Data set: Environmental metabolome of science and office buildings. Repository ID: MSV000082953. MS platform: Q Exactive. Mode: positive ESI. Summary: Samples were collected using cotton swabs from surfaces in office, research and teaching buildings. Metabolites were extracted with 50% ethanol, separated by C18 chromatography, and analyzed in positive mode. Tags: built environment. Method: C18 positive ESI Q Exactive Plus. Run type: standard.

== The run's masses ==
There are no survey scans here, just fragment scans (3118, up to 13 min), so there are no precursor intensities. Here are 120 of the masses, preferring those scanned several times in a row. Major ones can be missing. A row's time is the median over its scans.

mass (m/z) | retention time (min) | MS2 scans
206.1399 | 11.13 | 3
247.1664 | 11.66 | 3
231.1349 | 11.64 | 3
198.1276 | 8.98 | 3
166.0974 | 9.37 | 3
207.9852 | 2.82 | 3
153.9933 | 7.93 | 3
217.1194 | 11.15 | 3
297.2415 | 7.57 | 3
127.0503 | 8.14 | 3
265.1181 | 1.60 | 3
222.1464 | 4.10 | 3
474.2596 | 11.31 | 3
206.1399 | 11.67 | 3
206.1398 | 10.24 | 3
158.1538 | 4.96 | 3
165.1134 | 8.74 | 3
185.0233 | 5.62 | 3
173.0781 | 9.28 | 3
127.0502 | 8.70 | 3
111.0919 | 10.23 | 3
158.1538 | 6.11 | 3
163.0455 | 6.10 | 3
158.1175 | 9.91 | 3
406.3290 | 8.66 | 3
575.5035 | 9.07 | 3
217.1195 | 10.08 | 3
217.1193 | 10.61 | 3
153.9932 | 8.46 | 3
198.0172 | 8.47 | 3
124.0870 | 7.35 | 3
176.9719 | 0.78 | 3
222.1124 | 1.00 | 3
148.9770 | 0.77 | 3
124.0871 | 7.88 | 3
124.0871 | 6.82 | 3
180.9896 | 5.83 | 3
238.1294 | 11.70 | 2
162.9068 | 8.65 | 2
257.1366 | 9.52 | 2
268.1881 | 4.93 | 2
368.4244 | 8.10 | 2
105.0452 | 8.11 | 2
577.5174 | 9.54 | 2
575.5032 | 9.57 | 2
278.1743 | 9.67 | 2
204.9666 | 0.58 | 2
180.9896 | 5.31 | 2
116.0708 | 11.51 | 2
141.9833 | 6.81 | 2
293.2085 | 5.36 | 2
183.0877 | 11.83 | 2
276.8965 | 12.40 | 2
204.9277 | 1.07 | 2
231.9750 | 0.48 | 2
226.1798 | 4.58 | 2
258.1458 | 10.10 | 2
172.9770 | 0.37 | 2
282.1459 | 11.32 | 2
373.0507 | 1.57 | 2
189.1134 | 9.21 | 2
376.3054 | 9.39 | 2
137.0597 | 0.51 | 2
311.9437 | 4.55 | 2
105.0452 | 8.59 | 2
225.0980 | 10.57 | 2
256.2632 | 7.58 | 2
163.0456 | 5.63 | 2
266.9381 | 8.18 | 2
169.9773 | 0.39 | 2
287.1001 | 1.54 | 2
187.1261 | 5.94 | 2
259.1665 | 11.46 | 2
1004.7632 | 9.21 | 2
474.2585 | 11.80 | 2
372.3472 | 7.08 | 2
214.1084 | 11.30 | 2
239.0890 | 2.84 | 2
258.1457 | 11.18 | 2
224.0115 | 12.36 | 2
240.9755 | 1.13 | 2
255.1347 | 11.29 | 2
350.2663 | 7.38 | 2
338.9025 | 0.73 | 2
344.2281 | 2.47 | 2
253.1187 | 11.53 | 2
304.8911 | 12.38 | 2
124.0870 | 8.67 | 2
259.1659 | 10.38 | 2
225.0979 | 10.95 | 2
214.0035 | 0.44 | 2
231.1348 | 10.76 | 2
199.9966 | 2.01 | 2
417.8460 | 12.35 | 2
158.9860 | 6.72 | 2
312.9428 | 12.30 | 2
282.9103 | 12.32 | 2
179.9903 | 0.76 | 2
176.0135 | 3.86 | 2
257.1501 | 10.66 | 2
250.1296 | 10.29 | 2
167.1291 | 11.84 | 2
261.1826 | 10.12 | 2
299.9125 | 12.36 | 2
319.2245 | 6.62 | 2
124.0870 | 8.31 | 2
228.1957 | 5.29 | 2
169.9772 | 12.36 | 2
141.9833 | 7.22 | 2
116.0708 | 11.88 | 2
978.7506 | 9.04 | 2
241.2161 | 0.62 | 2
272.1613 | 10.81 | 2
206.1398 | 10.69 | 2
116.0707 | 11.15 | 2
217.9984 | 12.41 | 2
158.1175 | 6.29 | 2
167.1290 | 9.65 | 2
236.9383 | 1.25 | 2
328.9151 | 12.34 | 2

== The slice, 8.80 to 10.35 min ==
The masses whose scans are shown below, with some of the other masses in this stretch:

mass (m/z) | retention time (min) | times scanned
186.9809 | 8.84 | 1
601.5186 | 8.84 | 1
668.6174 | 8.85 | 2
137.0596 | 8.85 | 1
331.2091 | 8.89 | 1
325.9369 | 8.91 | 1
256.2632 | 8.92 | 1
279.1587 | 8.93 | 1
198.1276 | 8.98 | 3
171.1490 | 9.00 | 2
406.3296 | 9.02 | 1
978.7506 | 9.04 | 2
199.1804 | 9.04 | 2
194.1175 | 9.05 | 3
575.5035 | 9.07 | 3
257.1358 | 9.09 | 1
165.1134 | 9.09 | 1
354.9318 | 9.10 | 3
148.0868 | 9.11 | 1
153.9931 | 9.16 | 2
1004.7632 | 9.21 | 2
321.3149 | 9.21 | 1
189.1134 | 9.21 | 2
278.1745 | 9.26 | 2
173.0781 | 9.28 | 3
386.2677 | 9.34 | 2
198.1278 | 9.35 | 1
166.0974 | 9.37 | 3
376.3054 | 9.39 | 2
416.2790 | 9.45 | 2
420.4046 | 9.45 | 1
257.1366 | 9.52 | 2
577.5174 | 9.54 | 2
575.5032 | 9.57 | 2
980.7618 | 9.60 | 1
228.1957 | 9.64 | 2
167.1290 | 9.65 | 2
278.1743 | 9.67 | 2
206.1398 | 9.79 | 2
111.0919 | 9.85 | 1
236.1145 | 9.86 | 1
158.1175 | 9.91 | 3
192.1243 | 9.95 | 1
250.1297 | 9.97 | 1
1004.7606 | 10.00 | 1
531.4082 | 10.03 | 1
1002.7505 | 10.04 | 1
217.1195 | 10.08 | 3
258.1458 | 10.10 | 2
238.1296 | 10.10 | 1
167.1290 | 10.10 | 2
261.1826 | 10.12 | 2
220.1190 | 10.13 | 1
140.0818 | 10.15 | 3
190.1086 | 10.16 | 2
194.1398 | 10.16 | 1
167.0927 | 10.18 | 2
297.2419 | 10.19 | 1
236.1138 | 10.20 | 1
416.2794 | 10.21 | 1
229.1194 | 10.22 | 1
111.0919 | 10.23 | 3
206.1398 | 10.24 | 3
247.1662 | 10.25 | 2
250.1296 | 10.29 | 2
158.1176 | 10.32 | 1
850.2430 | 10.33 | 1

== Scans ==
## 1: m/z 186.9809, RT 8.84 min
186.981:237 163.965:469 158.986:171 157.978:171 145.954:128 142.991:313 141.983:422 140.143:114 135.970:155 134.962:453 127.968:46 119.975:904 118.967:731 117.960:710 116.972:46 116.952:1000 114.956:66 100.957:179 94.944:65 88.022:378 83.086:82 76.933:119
Likely inorganic or metal-containing ion. Confidence 0.80.

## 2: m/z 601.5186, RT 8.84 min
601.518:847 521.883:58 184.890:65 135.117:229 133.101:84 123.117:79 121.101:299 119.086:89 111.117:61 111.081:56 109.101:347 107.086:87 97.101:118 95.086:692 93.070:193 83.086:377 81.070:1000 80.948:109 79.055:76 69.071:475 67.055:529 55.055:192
C39H69O4+; most likely C39H70O5 as [M+H-H2O]+. No structure assigned. Confidence 0.89. Class: Glycerolipids.
Peak assignments:
55.055 C4H7+
67.055 C5H7+
69.071 C5H9+
79.055 C6H7+
81.070 C6H9+
83.086 C6H11+
93.070 C7H9+
95.086 C7H11+
97.101 C7H13+
107.086 C8H11+
109.101 C8H13+
111.081 C7H11O+
111.117 C8H15+
119.086 C9H11+
121.101 C9H13+
123.117 C9H15+
133.101 C10H13+
135.117 C10H15+
601.518 C39H69O4+ precursor

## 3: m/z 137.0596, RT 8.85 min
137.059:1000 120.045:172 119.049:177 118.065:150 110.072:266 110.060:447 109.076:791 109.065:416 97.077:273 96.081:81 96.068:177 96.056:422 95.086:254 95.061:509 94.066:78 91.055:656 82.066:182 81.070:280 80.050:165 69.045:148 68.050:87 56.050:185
C8H9O2+; most likely C8H8O2 as [M+H]+. No structure assigned.

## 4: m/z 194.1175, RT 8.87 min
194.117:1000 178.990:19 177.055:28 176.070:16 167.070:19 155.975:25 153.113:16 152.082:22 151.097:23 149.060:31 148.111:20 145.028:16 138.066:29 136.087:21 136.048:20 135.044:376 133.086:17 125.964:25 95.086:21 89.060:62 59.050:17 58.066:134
Composition C11H16NO2+; not identified further. A better scan would help confirm this. Confidence 0.95.
Peak assignments:
58.066 C3H8N+
59.050 C3H7O+
95.086 C7H11+ loss of C4H5NO2
135.044 C8H7O2+ loss of C3H9N
148.111 C10H14N+ loss of CH2O2
149.060 C9H9O2+ loss of C2H7N
194.117 C11H16NO2+ precursor

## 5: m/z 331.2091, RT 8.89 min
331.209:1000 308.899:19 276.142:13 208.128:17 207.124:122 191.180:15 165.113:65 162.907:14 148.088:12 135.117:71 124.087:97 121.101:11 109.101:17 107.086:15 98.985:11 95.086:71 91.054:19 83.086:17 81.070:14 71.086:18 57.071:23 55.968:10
Ion formula probably C13H27N6O4+. This spectrum alone may not be enough to confirm it. Confidence 0.64.
Peak assignments:
57.071 C4H9+
71.086 C5H11+
81.070 C6H9+
83.086 C6H11+
91.054 C7H7+
95.086 C7H11+
107.086 C8H11+
109.101 C8H13+
121.101 C9H13+
124.087 C6H10N3+
148.088 C8H10N3+
207.124 C10H15N4O+
331.209 C13H27N6O4+ precursor

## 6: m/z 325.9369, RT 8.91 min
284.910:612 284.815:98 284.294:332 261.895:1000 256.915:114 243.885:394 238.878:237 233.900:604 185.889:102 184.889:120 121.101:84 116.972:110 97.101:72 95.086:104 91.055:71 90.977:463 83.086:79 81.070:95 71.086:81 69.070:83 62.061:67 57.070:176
Likely inorganic or metal-containing ion. Confidence 0.80.

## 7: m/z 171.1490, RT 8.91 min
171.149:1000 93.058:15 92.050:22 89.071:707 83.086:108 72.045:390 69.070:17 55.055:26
[M+H]+ of C9H18N2O; a weak lead is 3-Cyclohexyl-1,1-dimethylurea, CN(C)C(=O)NC1CCCCC1 or something close to it. Confidence 0.57.
Peak assignments:
72.045 C3H6NO+ loss of C6H13N
83.086 C6H11+ loss of C3H8N2O
89.071 C3H9N2O+ loss of C6H10
171.149 C9H19N2O+ precursor
Candidates for C9H18N2O [M+H]+, with the chance of each:
3-Cyclohexyl-1,1-dimethylurea, CN(C)C(=O)NC1CCCCC1, p=0.45
other, p=0.55

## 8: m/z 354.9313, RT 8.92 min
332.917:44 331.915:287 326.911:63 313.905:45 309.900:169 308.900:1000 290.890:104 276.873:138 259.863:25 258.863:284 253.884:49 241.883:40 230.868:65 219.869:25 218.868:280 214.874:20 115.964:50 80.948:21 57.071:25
Likely inorganic or metal-containing ion. Confidence 0.80.

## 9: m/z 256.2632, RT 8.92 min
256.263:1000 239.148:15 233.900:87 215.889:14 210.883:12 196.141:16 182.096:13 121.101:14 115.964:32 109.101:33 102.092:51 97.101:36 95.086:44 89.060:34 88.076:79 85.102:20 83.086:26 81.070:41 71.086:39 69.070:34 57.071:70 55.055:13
[M+H]+ of C16H33NO; a weak lead is Palmitamide, CCCCCCCCCCCCCCCC(N)=O or something close to it. Confidence 0.54. Class: Fatty Acyls.
Peak assignments:
55.055 C4H7+
57.071 C4H9+
69.070 C5H9+
71.086 C5H11+
81.070 C6H9+
83.086 C6H11+
85.102 C6H13+
88.076 C4H10NO+
95.086 C7H11+
97.101 C7H13+
102.092 C5H12NO+
109.101 C8H13+
121.101 C9H13+
256.263 C16H34NO+ precursor

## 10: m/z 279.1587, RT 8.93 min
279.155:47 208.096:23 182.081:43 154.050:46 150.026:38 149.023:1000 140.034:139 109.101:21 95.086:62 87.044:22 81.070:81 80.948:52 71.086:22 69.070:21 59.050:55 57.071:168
[M+H]+ of C16H22O4; a weak lead is Dibutyl phthalate, CCCCOC(=O)c1ccccc1C(=O)OCCCC or something close to it. Confidence 0.64. Class: Benzene and substituted derivatives.
Peak assignments:
57.071 C4H9+
59.050 C3H7O+
81.070 C6H9+
95.086 C7H11+
149.023 C8H5O3+

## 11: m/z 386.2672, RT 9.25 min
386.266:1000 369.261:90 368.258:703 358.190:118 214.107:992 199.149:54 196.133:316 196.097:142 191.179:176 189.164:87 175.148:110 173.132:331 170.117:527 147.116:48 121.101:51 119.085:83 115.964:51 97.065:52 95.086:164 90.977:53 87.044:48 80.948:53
Precursor loses H2O to 368.258. Fragments with one fitting formula: 121.101 C9H13+, 119.085 C9H11+, 97.065 C6H9O+, 95.086 C7H11+. Formula: undetermined. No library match.

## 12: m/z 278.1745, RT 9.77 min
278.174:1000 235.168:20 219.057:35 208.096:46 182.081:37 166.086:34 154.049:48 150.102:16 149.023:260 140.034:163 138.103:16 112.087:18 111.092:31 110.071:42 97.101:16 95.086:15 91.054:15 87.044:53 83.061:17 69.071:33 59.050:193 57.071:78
C16H24NO3+; most likely C16H23NO3 as [M+H]+. No structure assigned. Confidence 0.89.
Peak assignments:
57.071 C4H9+
59.050 C3H7O+
69.071 C5H9+
87.044 C4H7O2+
91.054 C7H7+
95.086 C7H11+
97.101 C7H13+
140.034 C6H6NO3+
149.023 C8H5O3+
154.049 C7H8NO3+
166.086 C9H12NO2+
182.081 C9H12NO3+ loss of C7H12
278.174 C16H24NO3+ precursor
Candidates for C16H23NO3 [M+H]+, with the chance of each:
Hypocrellutin A, CC1CC(C)C2c3c(ccn(O)c3=O)OC(C)(C1)C2C, p=0.06
CC1CC(C)C2c3c(ccn(O)c3=O)OC(C)C2(C)C1, p=0.06
Cordypyridone B, C=CC1(C)CC(C)CC(C)C1c1c(O)ccn(O)c1=O, p=0.04
other, p=0.84

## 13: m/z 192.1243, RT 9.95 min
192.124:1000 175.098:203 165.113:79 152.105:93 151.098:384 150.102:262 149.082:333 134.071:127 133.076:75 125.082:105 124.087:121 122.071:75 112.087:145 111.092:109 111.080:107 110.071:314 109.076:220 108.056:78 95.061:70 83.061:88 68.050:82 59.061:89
Composition C9H14N5+; not identified further. Confidence 0.98.
Peak assignments:
59.061 C2H7N2+
68.050 C4H6N+
83.061 C4H7N2+
95.061 C5H7N2+ loss of C4H7N3
108.056 C5H6N3+ loss of C4H8N2
109.076 C6H9N2+ loss of C3H5N3
110.071 C5H8N3+ loss of C4H6N2
111.092 C6H11N2+ loss of C3H3N3
112.087 C5H10N3+ loss of C4H4N2
122.071 C6H8N3+ loss of C3H6N2
124.087 C6H10N3+ loss of C3H4N2
125.082 C5H9N4+ loss of C4H5N
133.076 C8H9N2+ loss of CH5N3
134.071 C7H8N3+ loss of C2H6N2
149.082 C7H9N4+ loss of C2H5N
150.102 C8H12N3+ loss of CH2N2
151.098 C7H11N4+ loss of C2H3N
152.105 C7H12N4+•
165.113 C8H13N4+ loss of HCN
175.098 C9H11N4+ loss of NH3
192.124 C9H14N5+ precursor

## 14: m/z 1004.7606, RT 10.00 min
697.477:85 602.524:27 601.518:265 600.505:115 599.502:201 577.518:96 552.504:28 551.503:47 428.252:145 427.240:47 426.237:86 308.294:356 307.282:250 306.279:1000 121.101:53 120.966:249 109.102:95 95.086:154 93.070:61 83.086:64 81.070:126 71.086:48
Fragments with one fitting formula: 121.101 C9H13+, 109.102 C8H13+, 95.086 C7H11+, 93.070 C7H9+, 83.086 C6H11+, 81.070 C6H9+. Formula: undetermined. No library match.

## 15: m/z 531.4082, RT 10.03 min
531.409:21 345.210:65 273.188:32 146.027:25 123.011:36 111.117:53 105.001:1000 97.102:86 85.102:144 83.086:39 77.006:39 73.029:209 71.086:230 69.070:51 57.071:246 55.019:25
[M+H]+ of C30H58O5S; probably CCCCCCCCCCCCOC(=O)CCSCCC(=O)OCCCCCCC(O)CCCCC or a near isomer. Confidence 0.87. Class: Carboxylic acids and derivatives.
Peak assignments:
57.071 C4H9+
69.070 C5H9+
71.086 C5H11+
73.029 C3H5O2+
85.102 C6H13+
97.102 C7H13+
105.001 C3H5O2S+
111.117 C8H15+
345.210 C18H33O4S+
531.409 C30H59O5S+ precursor

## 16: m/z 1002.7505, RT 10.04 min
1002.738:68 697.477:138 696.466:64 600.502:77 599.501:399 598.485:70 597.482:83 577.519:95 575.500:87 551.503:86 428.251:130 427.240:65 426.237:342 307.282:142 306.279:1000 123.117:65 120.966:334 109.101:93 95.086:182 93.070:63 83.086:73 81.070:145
Fragments with one fitting formula: 123.117 C9H15+, 109.101 C8H13+, 95.086 C7H11+, 93.070 C7H9+, 83.086 C6H11+, 81.070 C6H9+. Formula: undetermined. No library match.

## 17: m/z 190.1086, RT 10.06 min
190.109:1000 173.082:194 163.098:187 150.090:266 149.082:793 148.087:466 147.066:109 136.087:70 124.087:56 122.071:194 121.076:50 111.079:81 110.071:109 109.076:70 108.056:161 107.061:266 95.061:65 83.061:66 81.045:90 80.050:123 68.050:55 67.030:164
Composition C9H12N5+; not identified further. Confidence 0.97.
Peak assignments:
67.030 C3H3N2+
68.050 C4H6N+
80.050 C5H6N+
81.045 C4H5N2+
83.061 C4H7N2+
95.061 C5H7N2+ loss of C4H5N3
107.061 C6H7N2+ loss of C3H5N3
108.056 C5H6N3+ loss of C4H6N2
109.076 C6H9N2+ loss of C3H3N3
110.071 C5H8N3+ loss of C4H4N2
121.076 C7H9N2+ loss of C2H3N3
122.071 C6H8N3+ loss of C3H4N2
124.087 C6H10N3+ loss of C3H2N2
136.087 C7H10N3+ loss of C2H2N2
147.066 C7H7N4+ loss of C2H5N
148.087 C8H10N3+ loss of CH2N2
149.082 C7H9N4+ loss of C2H3N
150.090 C7H10N4+•
163.098 C8H11N4+ loss of HCN
173.082 C9H9N4+ loss of NH3
190.109 C9H12N5+ precursor

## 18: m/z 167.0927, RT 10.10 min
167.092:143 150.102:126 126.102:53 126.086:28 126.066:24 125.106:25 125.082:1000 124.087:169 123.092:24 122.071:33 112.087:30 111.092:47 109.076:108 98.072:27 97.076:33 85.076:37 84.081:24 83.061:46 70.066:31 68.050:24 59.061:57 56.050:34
C7H11N4O+; most likely C7H10N4O as [M+H]+. No structure assigned. Confidence 0.94. Class: Organonitrogen compounds.
Peak assignments:
59.061 C2H7N2+
83.061 C4H7N2+ loss of C3H4N2O
109.076 C6H9N2+ loss of CH2N2O
111.092 C6H11N2+ loss of CN2O
124.087 C6H10N3+ loss of HNCO
125.082 C5H9N4+ loss of C2H2O
167.092 C7H11N4O+ precursor
Candidates for C7H10N4O [M+H]+, with the chance of each:
CC(=O)Nc1nc(C)nc(C)n1 (in silico), p=0.06
CC(=O)Nc1nnc(C)c(C)n1 (in silico), p=0.05
N-[6-(methylamino)pyrimidin-4-yl]acetamide, CNc1cc(NC(C)=O)ncn1, p=0.04
other, p=0.85

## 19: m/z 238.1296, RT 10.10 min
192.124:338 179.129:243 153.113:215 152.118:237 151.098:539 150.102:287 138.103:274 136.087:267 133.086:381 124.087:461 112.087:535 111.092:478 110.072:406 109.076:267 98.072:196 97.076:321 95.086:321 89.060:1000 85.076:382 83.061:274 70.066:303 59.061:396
Composition C10H16N5O2+; not identified further. Another ion of the same compound would help confirm this. Confidence 0.97.
Peak assignments:
59.061 C2H7N2+
70.066 C4H8N+
83.061 C4H7N2+
85.076 C4H9N2+
95.086 C7H11+
97.076 C5H9N2+
98.072 C4H8N3+
109.076 C6H9N2+
110.072 C5H8N3+
111.092 C6H11N2+
112.087 C5H10N3+
124.087 C6H10N3+
136.087 C7H10N3+
138.103 C7H12N3+
150.102 C8H12N3+ loss of C2H4N2O2
151.098 C7H11N4+ loss of C3H5NO2
152.118 C8H14N3+ loss of C2H2N2O2
153.113 C7H13N4+ loss of C3H3NO2
179.129 C9H15N4+ loss of CHNO2

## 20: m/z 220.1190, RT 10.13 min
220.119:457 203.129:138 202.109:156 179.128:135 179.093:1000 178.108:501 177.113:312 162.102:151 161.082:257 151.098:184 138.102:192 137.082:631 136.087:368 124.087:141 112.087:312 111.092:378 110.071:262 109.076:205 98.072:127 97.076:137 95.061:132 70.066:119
Ion formula probably C10H14N5O+. Confidence 0.69.
Peak assignments:
70.066 C4H8N+
95.061 C5H7N2+
97.076 C5H9N2+
98.072 C4H8N3+
109.076 C6H9N2+
110.071 C5H8N3+
111.092 C6H11N2+
112.087 C5H10N3+
124.087 C6H10N3+ loss of C4H4N2O
136.087 C7H10N3+ loss of C3H4N2O
137.082 C6H9N4+ loss of C4H5NO
138.102 C7H12N3+ loss of C3H2N2O
151.098 C7H11N4+ loss of C3H3NO
161.082 C8H9N4+ loss of C2H5NO
162.102 C9H12N3+ loss of CH2N2O
178.108 C8H12N5+ loss of C2H2O
179.093 C8H11N4O+ loss of C2H3N
202.109 C10H12N5+ loss of H2O
220.119 C10H14N5O+ precursor

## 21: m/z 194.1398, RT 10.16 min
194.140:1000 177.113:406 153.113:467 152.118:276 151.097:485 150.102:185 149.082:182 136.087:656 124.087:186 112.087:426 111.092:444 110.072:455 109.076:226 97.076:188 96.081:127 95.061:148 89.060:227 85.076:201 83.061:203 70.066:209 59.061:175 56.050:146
Composition C9H16N5+; not identified further. Confidence 0.99.
Peak assignments:
56.050 C3H6N+
59.061 C2H7N2+
70.066 C4H8N+
83.061 C4H7N2+
85.076 C4H9N2+
95.061 C5H7N2+ loss of C4H9N3
96.081 C6H10N+ loss of C3H6N4
97.076 C5H9N2+ loss of C4H7N3
109.076 C6H9N2+ loss of C3H7N3
110.072 C5H8N3+ loss of C4H8N2
111.092 C6H11N2+ loss of C3H5N3
112.087 C5H10N3+ loss of C4H6N2
124.087 C6H10N3+ loss of C3H6N2
136.087 C7H10N3+ loss of C2H6N2
149.082 C7H9N4+ loss of C2H7N
150.102 C8H12N3+ loss of CH4N2
151.097 C7H11N4+ loss of C2H5N
152.118 C8H14N3+ loss of CH2N2
153.113 C7H13N4+ loss of C2H3N
194.140 C9H16N5+ precursor

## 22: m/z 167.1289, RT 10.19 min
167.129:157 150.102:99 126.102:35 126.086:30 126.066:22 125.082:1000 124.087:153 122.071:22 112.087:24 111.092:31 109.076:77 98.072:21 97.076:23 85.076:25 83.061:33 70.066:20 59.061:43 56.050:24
Composition C8H15N4+; not identified further. Confidence 1.00.
Peak assignments:
59.061 C2H7N2+
109.076 C6H9N2+ loss of C2H6N2
124.087 C6H10N3+ loss of C2H5N
125.082 C5H9N4+ loss of C3H6
150.102 C8H12N3+ loss of NH3
167.129 C8H15N4+ precursor

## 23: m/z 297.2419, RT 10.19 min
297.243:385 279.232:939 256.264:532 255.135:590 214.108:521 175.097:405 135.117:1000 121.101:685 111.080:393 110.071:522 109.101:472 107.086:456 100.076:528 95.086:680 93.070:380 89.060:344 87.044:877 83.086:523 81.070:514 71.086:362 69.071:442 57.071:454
Composition C18H33O3+; not identified further. Confidence 0.99.
Peak assignments:
57.071 C4H9+
69.071 C5H9+
71.086 C5H11+
81.070 C6H9+
83.086 C6H11+
87.044 C4H7O2+
93.070 C7H9+
95.086 C7H11+
107.086 C8H11+
109.101 C8H13+
111.080 C7H11O+
121.101 C9H13+
135.117 C10H15+
279.232 C18H31O2+ loss of H2O
297.243 C18H33O3+ precursor

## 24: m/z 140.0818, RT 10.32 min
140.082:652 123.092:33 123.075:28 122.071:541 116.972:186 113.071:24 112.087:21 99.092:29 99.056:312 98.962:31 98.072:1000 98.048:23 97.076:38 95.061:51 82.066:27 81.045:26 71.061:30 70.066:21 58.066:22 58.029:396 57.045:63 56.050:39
Composition C6H10N3O+; not identified further. Confidence 0.99.
Peak assignments:
57.045 C2H5N2+ loss of C4H5NO
58.029 C2H4NO+ loss of C4H6N2
95.061 C5H7N2+ loss of CH3NO
98.072 C4H8N3+ loss of C2H2O
99.056 C4H7N2O+ loss of C2H3N
122.071 C6H8N3+ loss of H2O
140.082 C6H10N3O+ precursor

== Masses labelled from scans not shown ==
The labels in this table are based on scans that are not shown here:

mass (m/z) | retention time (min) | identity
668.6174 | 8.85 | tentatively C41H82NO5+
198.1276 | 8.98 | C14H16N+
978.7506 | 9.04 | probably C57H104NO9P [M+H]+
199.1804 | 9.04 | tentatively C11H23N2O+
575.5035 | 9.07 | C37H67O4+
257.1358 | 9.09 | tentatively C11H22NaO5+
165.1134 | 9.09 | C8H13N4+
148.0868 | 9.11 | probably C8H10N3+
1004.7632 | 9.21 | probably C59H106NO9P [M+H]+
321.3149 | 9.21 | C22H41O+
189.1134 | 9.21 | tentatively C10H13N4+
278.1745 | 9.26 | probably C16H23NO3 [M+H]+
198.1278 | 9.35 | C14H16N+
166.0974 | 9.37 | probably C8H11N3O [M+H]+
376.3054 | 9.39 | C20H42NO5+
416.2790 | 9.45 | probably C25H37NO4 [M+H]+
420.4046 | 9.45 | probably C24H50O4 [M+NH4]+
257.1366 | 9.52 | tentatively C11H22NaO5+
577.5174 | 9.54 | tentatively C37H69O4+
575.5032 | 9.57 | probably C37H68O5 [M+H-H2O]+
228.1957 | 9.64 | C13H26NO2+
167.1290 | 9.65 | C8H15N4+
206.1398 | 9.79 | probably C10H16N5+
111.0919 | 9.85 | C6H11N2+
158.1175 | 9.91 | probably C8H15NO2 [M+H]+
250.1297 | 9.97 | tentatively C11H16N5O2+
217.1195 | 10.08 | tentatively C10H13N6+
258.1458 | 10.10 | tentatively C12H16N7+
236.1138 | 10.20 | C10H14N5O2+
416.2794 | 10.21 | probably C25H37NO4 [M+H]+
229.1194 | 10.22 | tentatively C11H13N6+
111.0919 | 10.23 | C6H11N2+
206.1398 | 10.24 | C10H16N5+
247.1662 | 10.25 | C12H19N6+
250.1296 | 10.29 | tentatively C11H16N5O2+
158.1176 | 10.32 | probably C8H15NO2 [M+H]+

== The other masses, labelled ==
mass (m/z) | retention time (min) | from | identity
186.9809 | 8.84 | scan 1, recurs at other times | probably an inorganic or metal-containing ion (perhaps background, or a peak's tail)
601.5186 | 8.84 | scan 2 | probably C39H70O5 [M+H-H2O]+
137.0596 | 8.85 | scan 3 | probably C8H8O2 [M+H]+
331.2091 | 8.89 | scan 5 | tentatively C13H27N6O4+
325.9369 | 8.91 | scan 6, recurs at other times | probably an inorganic or metal-containing ion (perhaps background, or a peak's tail)
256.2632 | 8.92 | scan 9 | tentatively Palmitamide or an isomer, C16H33NO [M+H]+, usually a lab contaminant
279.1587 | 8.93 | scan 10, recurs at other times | tentatively Dibutyl phthalate or an isomer, C16H22O4 [M+H]+, usually a lab contaminant (perhaps background, or a peak's tail)
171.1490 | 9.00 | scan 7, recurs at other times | tentatively 3-Cyclohexyl-1,1-dimethylurea or an isomer, C9H18N2O [M+H]+ (perhaps background, or a peak's tail)
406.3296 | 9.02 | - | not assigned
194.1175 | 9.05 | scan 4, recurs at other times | probably C11H16NO2+ (perhaps background, or a peak's tail)
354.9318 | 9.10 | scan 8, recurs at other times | probably an inorganic or metal-containing ion (perhaps background, or a peak's tail)
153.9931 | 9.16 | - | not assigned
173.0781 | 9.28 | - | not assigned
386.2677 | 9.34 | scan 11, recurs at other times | not assigned (perhaps background, or a peak's tail)
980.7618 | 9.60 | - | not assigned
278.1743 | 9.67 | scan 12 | probably C16H23NO3 [M+H]+
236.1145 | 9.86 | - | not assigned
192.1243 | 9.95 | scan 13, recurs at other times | C9H14N5+ (perhaps background, or a peak's tail)
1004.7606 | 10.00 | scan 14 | not assigned
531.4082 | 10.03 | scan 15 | likely CCCCCCCCCCCCOC(=O)CCSCCC(=O)OCCCCCCC(O)CCCCC or an isomer, C30H58O5S [M+H]+, usually a lab contaminant
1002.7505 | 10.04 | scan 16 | not assigned
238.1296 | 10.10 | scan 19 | probably C10H16N5O2+
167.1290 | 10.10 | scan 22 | C8H15N4+
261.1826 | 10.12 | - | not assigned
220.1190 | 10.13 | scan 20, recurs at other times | tentatively C10H14N5O+ (perhaps background, or a peak's tail)
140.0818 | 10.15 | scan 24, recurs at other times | C6H10N3O+ (perhaps background, or a peak's tail)
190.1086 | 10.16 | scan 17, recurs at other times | C9H12N5+ (perhaps background, or a peak's tail)
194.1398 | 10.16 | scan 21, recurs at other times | C9H16N5+ (perhaps background, or a peak's tail)
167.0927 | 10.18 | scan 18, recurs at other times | probably C7H10N4O [M+H]+ (perhaps background, or a peak's tail)
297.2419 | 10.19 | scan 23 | C18H33O3+
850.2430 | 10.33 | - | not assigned